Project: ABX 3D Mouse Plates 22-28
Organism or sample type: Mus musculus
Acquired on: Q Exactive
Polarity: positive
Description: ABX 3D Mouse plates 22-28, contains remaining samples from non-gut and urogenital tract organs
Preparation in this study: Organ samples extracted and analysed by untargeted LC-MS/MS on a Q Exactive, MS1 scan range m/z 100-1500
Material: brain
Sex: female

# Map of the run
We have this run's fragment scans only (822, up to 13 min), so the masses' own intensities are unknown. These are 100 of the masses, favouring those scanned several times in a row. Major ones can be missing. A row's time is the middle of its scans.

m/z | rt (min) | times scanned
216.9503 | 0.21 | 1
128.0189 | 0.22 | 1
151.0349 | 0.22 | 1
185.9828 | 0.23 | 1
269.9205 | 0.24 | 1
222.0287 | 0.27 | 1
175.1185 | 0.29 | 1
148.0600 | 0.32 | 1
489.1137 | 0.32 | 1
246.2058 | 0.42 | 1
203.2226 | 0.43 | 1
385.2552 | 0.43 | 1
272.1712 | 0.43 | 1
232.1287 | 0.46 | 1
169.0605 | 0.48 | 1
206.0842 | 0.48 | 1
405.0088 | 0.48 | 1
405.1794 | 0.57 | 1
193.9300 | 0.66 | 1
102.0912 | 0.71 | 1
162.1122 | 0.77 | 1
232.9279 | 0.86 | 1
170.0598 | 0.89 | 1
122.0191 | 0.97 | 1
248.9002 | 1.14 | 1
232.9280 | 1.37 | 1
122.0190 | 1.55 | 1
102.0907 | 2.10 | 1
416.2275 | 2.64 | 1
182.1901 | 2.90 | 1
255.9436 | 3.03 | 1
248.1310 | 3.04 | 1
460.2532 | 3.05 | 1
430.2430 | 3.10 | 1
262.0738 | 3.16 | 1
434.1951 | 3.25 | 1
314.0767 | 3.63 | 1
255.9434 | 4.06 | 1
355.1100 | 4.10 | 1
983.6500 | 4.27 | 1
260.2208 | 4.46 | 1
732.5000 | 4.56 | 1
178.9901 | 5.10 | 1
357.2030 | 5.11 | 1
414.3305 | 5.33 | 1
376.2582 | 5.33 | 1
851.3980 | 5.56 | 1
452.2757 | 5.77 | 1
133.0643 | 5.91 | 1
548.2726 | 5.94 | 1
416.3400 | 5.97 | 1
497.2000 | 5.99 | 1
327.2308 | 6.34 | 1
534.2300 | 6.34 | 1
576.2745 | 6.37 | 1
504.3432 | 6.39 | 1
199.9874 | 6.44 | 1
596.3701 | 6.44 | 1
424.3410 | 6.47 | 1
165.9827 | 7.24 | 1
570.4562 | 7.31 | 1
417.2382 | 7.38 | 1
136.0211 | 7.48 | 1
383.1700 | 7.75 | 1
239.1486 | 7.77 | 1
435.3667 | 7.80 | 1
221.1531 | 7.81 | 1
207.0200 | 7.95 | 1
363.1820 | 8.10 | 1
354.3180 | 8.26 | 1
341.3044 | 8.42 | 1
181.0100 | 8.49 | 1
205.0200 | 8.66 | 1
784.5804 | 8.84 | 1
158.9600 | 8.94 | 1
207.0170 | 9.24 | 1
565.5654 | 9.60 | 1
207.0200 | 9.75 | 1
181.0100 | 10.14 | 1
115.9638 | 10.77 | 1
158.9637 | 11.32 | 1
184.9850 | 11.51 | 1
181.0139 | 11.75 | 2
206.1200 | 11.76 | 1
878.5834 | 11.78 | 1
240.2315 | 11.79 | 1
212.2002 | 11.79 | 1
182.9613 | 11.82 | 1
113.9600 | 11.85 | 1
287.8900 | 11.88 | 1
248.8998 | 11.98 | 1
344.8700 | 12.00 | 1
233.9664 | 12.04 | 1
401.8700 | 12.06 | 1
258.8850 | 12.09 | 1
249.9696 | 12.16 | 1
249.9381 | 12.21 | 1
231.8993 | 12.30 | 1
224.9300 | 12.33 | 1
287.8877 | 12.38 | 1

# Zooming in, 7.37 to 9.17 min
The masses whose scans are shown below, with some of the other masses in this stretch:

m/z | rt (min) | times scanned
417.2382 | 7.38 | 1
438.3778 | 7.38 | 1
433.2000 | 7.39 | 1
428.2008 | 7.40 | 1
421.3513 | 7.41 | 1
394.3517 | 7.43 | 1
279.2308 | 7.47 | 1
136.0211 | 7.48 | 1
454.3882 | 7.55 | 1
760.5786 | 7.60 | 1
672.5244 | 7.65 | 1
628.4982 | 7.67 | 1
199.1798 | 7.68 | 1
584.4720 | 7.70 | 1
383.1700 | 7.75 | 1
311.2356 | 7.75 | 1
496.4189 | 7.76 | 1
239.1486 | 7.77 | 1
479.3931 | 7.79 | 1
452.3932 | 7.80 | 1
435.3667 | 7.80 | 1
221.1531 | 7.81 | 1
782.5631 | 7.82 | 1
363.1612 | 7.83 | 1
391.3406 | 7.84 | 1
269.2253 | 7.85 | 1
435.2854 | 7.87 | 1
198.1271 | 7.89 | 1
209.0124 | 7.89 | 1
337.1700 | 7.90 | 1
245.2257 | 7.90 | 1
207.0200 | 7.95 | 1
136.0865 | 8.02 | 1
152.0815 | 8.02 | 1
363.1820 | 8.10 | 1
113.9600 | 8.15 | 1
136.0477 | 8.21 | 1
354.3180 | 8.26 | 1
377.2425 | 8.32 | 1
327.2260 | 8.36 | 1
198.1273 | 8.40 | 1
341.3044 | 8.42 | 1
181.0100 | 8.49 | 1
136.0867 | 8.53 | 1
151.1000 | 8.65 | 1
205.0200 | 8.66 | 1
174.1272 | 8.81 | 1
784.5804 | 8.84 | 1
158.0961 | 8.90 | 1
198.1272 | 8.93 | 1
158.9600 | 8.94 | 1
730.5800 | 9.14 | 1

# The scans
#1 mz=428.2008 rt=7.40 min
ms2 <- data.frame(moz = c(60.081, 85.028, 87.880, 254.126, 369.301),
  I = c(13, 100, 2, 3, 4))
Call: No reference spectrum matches. No formula scored well. Low-mass fragments fit 85.028 C4H5O2+, 60.081 C3H10N+.

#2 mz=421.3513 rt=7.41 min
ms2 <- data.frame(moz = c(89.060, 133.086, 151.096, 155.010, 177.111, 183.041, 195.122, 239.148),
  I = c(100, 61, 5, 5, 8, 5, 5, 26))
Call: C23H49O6+; most likely C23H48O6 as [M+H]+. No structure assigned. Confidence 0.95. Likely class: Organooxygen compounds.
Possible structures for C23H48O6 [M+H]+ (probability): 2-[2-[2-[2-(2-tridecoxyethoxy)ethoxy]ethoxy]ethoxy]ethanol, CCCCCCCCCCCCCOCCOCCOCCOCCOCCO 0.12; CCCCCCCCCCCC(C)OCCOCCOCCOCCOCCO (in silico) 0.03; none of these 0.85
Annotated peaks: 239.148 C10H23O6+; 195.122 C8H19O5+; 151.096 C6H15O4+

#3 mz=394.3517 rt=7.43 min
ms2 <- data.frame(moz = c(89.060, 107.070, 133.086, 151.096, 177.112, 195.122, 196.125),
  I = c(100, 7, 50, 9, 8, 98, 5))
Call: C21H48NO5+; most likely C21H44O5 as [M+NH4]+. No structure assigned. Confidence 0.98.
Possible structures for C21H44O5 [M+NH4]+ (probability): 2-[2-[2-(2-tridecoxyethoxy)ethoxy]ethoxy]ethanol, CCCCCCCCCCCCCOCCOCCOCCOCCO 0.13; 2-[2-[2-(2-tridecan-7-yloxyethoxy)ethoxy]ethoxy]ethanol, CCCCCCC(CCCCCC)OCCOCCOCCOCCO 0.06; CCCCCCCCCCCC(C)OCCOCCOCCOCCO (in silico) 0.04; none of these 0.77
Annotated peaks: 195.122 C8H19O5+; 151.096 C6H15O4+; 107.070 C4H11O3+

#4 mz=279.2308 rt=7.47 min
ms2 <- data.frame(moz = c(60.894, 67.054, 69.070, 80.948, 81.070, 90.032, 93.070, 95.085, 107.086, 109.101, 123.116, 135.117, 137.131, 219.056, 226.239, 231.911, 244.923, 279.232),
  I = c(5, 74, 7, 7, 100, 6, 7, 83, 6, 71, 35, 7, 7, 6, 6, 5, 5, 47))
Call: Composition C18H31O2+; not identified further. Confidence 1.00.
Annotated peaks: 279.232 precursor; 137.131 C10H17+; 135.117 C10H15+; 123.116 C9H15+; 109.101 C8H13+; 107.086 C8H11+; 95.085 C7H11+; 93.070 C7H9+; 81.070 C6H9+; 69.070 C5H9+; 67.054 C5H7+

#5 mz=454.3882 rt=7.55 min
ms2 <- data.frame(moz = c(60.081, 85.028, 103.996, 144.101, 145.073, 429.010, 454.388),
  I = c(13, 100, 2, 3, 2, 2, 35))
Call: Composition C27H52NO4+; not identified further. Confidence 1.00. Likely class: Fatty Acyls.
Annotated peaks: 454.388 precursor; 85.028 C4H5O2+; 60.081 C3H10N+

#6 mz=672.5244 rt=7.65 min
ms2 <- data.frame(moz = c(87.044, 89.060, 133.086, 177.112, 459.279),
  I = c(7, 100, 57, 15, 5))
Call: C34H74NO11+; most likely C34H70O11 as [M+NH4]+. No structure assigned. Confidence 0.92.
Possible structures for C34H70O11 [M+NH4]+ (probability): CCCCCCCCCCCCCCOCCOCCOCCOCCOCCOCCOCCOCCOCCOCCO 0.28; CCCCCCCCCCCCC(C)OCCOCCOCCOCCOCCOCCOCCOCCOCCOCCO (in silico) 0.05; none of these 0.67
Annotated peaks: 459.279 C20H43O11+; 177.112 C8H17O4+; 133.086 C6H13O3+; 89.060 C4H9O2+; 87.044 C4H7O2+

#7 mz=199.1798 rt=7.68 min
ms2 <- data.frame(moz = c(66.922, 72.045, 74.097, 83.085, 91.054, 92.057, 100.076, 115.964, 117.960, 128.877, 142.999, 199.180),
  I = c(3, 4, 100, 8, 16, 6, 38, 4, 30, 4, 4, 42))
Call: C11H23N2O+; most likely C11H22N2O as [M+H]+. No structure assigned. Confidence 0.93.
Possible structures for C11H22N2O [M+H]+ (probability): 3-cyclohexyl-1,1-diethylurea, CCN(CC)C(=O)NC1CCCCC1 0.38; none of these 0.62
Annotated peaks: 199.180 precursor; 100.076 C5H10NO+ (C6H13N lost); 91.054 C7H7+; 83.085 C6H11+; 74.097 C4H12N+; 72.045 C3H6NO+

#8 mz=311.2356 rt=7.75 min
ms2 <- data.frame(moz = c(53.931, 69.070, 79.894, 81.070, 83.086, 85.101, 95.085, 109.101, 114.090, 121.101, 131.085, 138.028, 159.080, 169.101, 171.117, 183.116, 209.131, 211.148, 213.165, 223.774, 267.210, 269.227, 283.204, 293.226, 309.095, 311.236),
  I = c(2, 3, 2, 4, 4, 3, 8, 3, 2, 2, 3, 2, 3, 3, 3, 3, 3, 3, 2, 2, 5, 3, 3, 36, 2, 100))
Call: Composition C22H31O+; not identified further. Confidence 0.99.
Annotated peaks: 311.236 precursor; 293.226 C22H29+ (H2O lost); 283.204 C20H27O+ (C2H4 lost); 267.210 C20H27+ (C2H4O lost); 211.148 C16H19+; 183.116 C14H15+; 171.117 C13H15+; 169.101 C13H13+; 159.080 C11H11O+; 131.085 C10H11+; 121.101 C9H13+; 109.101 C8H13+; 95.085 C7H11+; 85.101 C6H13+; 83.086 C6H11+; 81.070 C6H9+; 69.070 C5H9+

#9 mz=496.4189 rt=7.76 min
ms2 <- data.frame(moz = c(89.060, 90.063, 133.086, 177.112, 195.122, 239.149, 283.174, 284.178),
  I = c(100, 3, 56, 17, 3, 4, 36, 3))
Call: C26H58NO7+; most likely C26H54O7 as [M+NH4]+. No structure assigned. Confidence 0.92.
Annotated peaks: 283.174 C12H27O7+

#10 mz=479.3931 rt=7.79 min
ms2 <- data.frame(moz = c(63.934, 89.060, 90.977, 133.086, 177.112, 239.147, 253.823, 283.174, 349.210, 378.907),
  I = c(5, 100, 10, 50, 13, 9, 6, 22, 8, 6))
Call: Elutes with scan 9, and together they fit one molecule, C26H54O7, as [M+NH4]+ there and [M+H]+ here. That would make the ion C26H55O7+.
Possible structures for C26H54O7 [M+H]+ (probability): 3,6,9,12,15,18-Hexaoxadotriacontan-1-ol, CCCCCCCCCCCCCCOCCOCCOCCOCCOCCOCCO 0.29; CCCCCCCCCCCCC(C)OCCOCCOCCOCCOCCOCCO (in silico) 0.05; none of these 0.66
Annotated peaks: 283.174 C12H27O7+

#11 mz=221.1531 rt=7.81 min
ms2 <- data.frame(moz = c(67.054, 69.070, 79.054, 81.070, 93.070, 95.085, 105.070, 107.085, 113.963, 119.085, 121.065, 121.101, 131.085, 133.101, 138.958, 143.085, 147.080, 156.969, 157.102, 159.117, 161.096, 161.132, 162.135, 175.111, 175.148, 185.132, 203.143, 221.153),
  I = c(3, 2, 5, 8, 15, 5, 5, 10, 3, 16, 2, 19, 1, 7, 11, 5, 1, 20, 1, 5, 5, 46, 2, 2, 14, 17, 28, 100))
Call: Composition C14H21O2+; not identified further. Confidence 1.00.
Annotated peaks: 221.153 precursor; 203.143 C14H19O+ (H2O lost); 185.132 C14H17+ (2 H2O lost); 175.148 C13H19+ (CH2O2 lost); 175.111 C12H15O+ (C2H6O lost); 161.132 C12H17+ (C2H4O2 lost); 161.096 C11H13O+ (C3H8O lost); 159.117 C12H15+ (C2H6O2 lost); 143.085 C11H11+; 133.101 C10H13+ (C4H8O2 lost); 121.101 C9H13+; 121.065 C8H9O+; 119.085 C9H11+; 107.085 C8H11+; 105.070 C8H9+; 95.085 C7H11+; 93.070 C7H9+; 81.070 C6H9+; 79.054 C6H7+; 67.054 C5H7+

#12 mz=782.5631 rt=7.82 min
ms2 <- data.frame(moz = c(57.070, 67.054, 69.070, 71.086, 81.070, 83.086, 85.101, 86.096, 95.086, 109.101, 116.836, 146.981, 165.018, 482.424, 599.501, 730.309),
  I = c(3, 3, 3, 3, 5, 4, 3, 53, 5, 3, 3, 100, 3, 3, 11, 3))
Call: Lipid PC 34:1 (C42H82NO8P, [M+Na]+); chains and positions are not fixed. Confidence 0.91.
Annotated peaks: 146.981 C2H5NaO4P+; 95.086 C7H11+; 86.096 C5H12N+; 81.070 C6H9+

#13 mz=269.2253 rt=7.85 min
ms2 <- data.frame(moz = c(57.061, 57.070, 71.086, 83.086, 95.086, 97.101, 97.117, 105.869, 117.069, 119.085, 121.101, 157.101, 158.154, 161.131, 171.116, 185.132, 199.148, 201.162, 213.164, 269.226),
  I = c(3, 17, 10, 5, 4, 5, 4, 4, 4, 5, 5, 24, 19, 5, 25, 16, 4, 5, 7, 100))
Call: Composition C20H29+; not identified further. Confidence 1.00.
Annotated peaks: 269.226 precursor; 213.164 C16H21+ (C4H8 lost); 201.162 C15H21+ (C5H8 lost); 199.148 C15H19+ (C5H10 lost); 185.132 C14H17+ (C6H12 lost); 171.116 C13H15+ (C7H14 lost); 161.131 C12H17+; 157.101 C12H13+; 121.101 C9H13+; 119.085 C9H11+; 117.069 C9H9+; 97.101 C7H13+; 95.086 C7H11+; 83.086 C6H11+; 71.086 C5H11+; 57.070 C4H9+

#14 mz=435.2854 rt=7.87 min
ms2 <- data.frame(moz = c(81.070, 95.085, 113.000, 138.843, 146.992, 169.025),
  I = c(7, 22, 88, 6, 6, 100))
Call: C22H44O6P+; most likely C22H43O6P as [M+H]+. No structure assigned. Confidence 0.96.
Possible structures for C22H43O6P [M+H]+ (probability): CCCCCCCCC=CCCCCCCC=COCC(O)COP(=O)(O)OC (in silico) 0.15; none of these 0.85
Annotated peaks: 169.025 C4H10O5P+; 113.000 CH6O4P+; 95.085 C7H11+; 81.070 C6H9+

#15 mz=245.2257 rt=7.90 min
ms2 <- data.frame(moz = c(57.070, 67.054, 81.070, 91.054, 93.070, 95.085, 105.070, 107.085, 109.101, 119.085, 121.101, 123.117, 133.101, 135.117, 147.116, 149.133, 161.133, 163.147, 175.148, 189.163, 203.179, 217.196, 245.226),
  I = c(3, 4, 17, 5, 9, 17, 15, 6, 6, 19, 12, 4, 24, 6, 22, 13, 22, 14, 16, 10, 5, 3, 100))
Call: Composition C18H29+; not identified further. Confidence 1.00.
Annotated peaks: 245.226 precursor; 217.196 C16H25+ (C2H4 lost); 203.179 C15H23+ (C3H6 lost); 189.163 C14H21+ (C4H8 lost); 175.148 C13H19+ (C5H10 lost); 163.147 C12H19+ (C6H10 lost); 161.133 C12H17+ (C6H12 lost); 149.133 C11H17+ (C7H12 lost); 147.116 C11H15+ (C7H14 lost); 135.117 C10H15+; 133.101 C10H13+; 123.117 C9H15+; 121.101 C9H13+; 119.085 C9H11+; 109.101 C8H13+; 107.085 C8H11+; 105.070 C8H9+; 95.085 C7H11+; 93.070 C7H9+; 91.054 C7H7+; 81.070 C6H9+; 67.054 C5H7+; 57.070 C4H9+

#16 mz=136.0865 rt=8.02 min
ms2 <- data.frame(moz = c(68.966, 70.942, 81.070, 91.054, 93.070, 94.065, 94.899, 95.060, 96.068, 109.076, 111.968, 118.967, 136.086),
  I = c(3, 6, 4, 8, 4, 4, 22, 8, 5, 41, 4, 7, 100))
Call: Composition C7H10N3+; not identified further. Confidence 1.00.
Annotated peaks: 136.086 precursor; 109.076 C6H9N2+ (HCN lost); 95.060 C5H7N2+ (C2H3N lost); 94.065 C6H8N+ (CH2N2 lost); 81.070 C6H9+ (CHN3 lost)

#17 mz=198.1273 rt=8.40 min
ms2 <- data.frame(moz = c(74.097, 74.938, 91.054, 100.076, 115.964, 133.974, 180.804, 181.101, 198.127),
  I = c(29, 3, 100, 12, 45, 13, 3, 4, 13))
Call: Composition C14H16N+; not identified further. Confidence 0.97.
Annotated peaks: 198.127 precursor; 181.101 C14H13+ (NH3 lost); 91.054 C7H7+

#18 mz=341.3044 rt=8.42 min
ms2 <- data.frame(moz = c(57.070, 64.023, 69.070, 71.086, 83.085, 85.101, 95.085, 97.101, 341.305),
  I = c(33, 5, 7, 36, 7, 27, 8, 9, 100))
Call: Composition C21H41O3+; not identified further. Confidence 1.00.
Annotated peaks: 341.305 precursor; 97.101 C7H13+; 95.085 C7H11+; 85.101 C6H13+; 83.085 C6H11+; 71.086 C5H11+; 69.070 C5H9+; 57.070 C4H9+

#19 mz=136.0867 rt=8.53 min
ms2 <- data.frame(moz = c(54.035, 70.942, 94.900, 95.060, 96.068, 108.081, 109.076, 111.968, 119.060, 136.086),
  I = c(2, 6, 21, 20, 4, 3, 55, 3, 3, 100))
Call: Composition C7H10N3+; not identified further. Confidence 1.00.
Annotated peaks: 136.086 precursor; 119.060 C7H7N2+ (NH3 lost); 109.076 C6H9N2+ (HCN lost); 95.060 C5H7N2+ (C2H3N lost); 54.035 C3H4N+ (C4H6N2 lost)

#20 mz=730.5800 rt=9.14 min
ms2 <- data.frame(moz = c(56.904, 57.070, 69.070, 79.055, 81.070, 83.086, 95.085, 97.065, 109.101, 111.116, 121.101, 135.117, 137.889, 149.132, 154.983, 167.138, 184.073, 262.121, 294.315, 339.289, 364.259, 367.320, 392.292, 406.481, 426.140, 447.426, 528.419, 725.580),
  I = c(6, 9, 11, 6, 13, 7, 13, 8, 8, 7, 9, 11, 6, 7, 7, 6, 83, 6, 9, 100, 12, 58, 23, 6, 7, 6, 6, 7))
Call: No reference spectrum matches. No formula scored well. Low-mass fragments fit 149.132 C11H17+, 135.117 C10H15+, 121.101 C9H13+, 111.116 C8H15+, 109.101 C8H13+, 97.065 C6H9O+, 95.085 C7H11+, 83.086 C6H11+, 81.070 C6H9+, 69.070 C5H9+, 57.070 C4H9+.

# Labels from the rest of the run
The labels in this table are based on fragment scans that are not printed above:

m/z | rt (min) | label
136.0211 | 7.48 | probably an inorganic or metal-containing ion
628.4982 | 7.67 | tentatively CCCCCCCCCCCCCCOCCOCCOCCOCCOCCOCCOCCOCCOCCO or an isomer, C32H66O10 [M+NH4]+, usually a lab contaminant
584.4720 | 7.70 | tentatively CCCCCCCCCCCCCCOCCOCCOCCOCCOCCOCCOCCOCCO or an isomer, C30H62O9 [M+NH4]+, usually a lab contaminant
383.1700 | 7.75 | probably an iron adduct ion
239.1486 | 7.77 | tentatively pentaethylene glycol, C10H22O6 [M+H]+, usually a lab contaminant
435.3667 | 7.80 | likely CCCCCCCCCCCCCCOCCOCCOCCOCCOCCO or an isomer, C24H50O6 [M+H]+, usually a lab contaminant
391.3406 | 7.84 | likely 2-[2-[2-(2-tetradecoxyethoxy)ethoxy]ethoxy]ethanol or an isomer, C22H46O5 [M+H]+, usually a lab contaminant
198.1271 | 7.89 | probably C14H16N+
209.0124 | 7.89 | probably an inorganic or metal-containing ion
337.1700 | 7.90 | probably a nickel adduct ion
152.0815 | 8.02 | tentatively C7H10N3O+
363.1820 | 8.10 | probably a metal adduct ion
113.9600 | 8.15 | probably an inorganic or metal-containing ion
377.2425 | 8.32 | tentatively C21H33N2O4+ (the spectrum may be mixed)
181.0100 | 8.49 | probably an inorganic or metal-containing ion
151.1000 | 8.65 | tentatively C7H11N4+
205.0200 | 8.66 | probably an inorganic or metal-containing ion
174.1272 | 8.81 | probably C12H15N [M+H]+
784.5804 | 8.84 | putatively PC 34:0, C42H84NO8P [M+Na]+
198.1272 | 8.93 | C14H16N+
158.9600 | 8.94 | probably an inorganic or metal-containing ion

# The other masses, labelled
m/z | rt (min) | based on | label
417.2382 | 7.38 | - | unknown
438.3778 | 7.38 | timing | probably [M+NH4]+ of the molecule that gives 421.3513 (C23H48O6)
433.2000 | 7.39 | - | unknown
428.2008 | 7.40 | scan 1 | unknown
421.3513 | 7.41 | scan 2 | probably C23H48O6 [M+H]+
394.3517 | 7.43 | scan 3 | probably C21H44O5 [M+NH4]+, in a PEG-type series, so probably a contaminant
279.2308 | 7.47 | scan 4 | C18H31O2+
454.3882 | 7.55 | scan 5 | C27H52NO4+
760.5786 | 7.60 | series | probably a PEG-type polymer or detergent, one of a series with steps of C2H4O
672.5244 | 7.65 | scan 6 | probably C34H70O11 [M+NH4]+, in a PEG-type series, so probably a contaminant
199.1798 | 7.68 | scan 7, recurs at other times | probably C11H22N2O [M+H]+ (perhaps background, or a peak's tail)
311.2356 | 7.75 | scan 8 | C22H31O+
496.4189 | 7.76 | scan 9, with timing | probably [M+NH4]+ of the molecule that gives 479.3931 (C26H54O7)
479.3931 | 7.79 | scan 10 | probably C26H54O7 [M+H]+
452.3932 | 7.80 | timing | probably [M+NH4]+ of the molecule that gives 435.3667 (likely CCCCCCCCCCCCCCOCCOCCOCCOCCOCCO or an isomer), usually a lab contaminant
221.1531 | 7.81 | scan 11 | C14H21O2+
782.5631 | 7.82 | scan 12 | PC 34:1, C42H82NO8P [M+Na]+
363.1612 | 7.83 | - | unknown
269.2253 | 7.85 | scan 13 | C20H29+
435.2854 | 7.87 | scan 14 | probably C22H43O6P [M+H]+
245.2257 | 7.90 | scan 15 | C18H29+
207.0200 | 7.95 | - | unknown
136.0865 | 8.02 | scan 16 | C7H10N3+
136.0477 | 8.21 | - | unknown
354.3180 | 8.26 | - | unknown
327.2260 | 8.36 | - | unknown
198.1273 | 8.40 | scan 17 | C14H16N+
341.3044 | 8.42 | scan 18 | C21H41O3+
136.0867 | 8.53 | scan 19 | C7H10N3+
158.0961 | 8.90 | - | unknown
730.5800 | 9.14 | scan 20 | unknown

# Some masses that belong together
- At 7.41 min, 2 masses probably come from one molecule, C23H48O6: 421.3513 [M+H]+ and 438.3778 [M+NH4]+.
- At 7.79 min, 2 masses probably come from one molecule, C26H54O7: 479.3931 [M+H]+ and 496.4189 [M+NH4]+.
- At 7.80 min, 2 masses probably come from one molecule, likely CCCCCCCCCCCCCCOCCOCCOCCOCCOCCO or an isomer (C24H50O6), usually a lab contaminant: 435.3667 [M+H]+ and 452.3932 [M+NH4]+.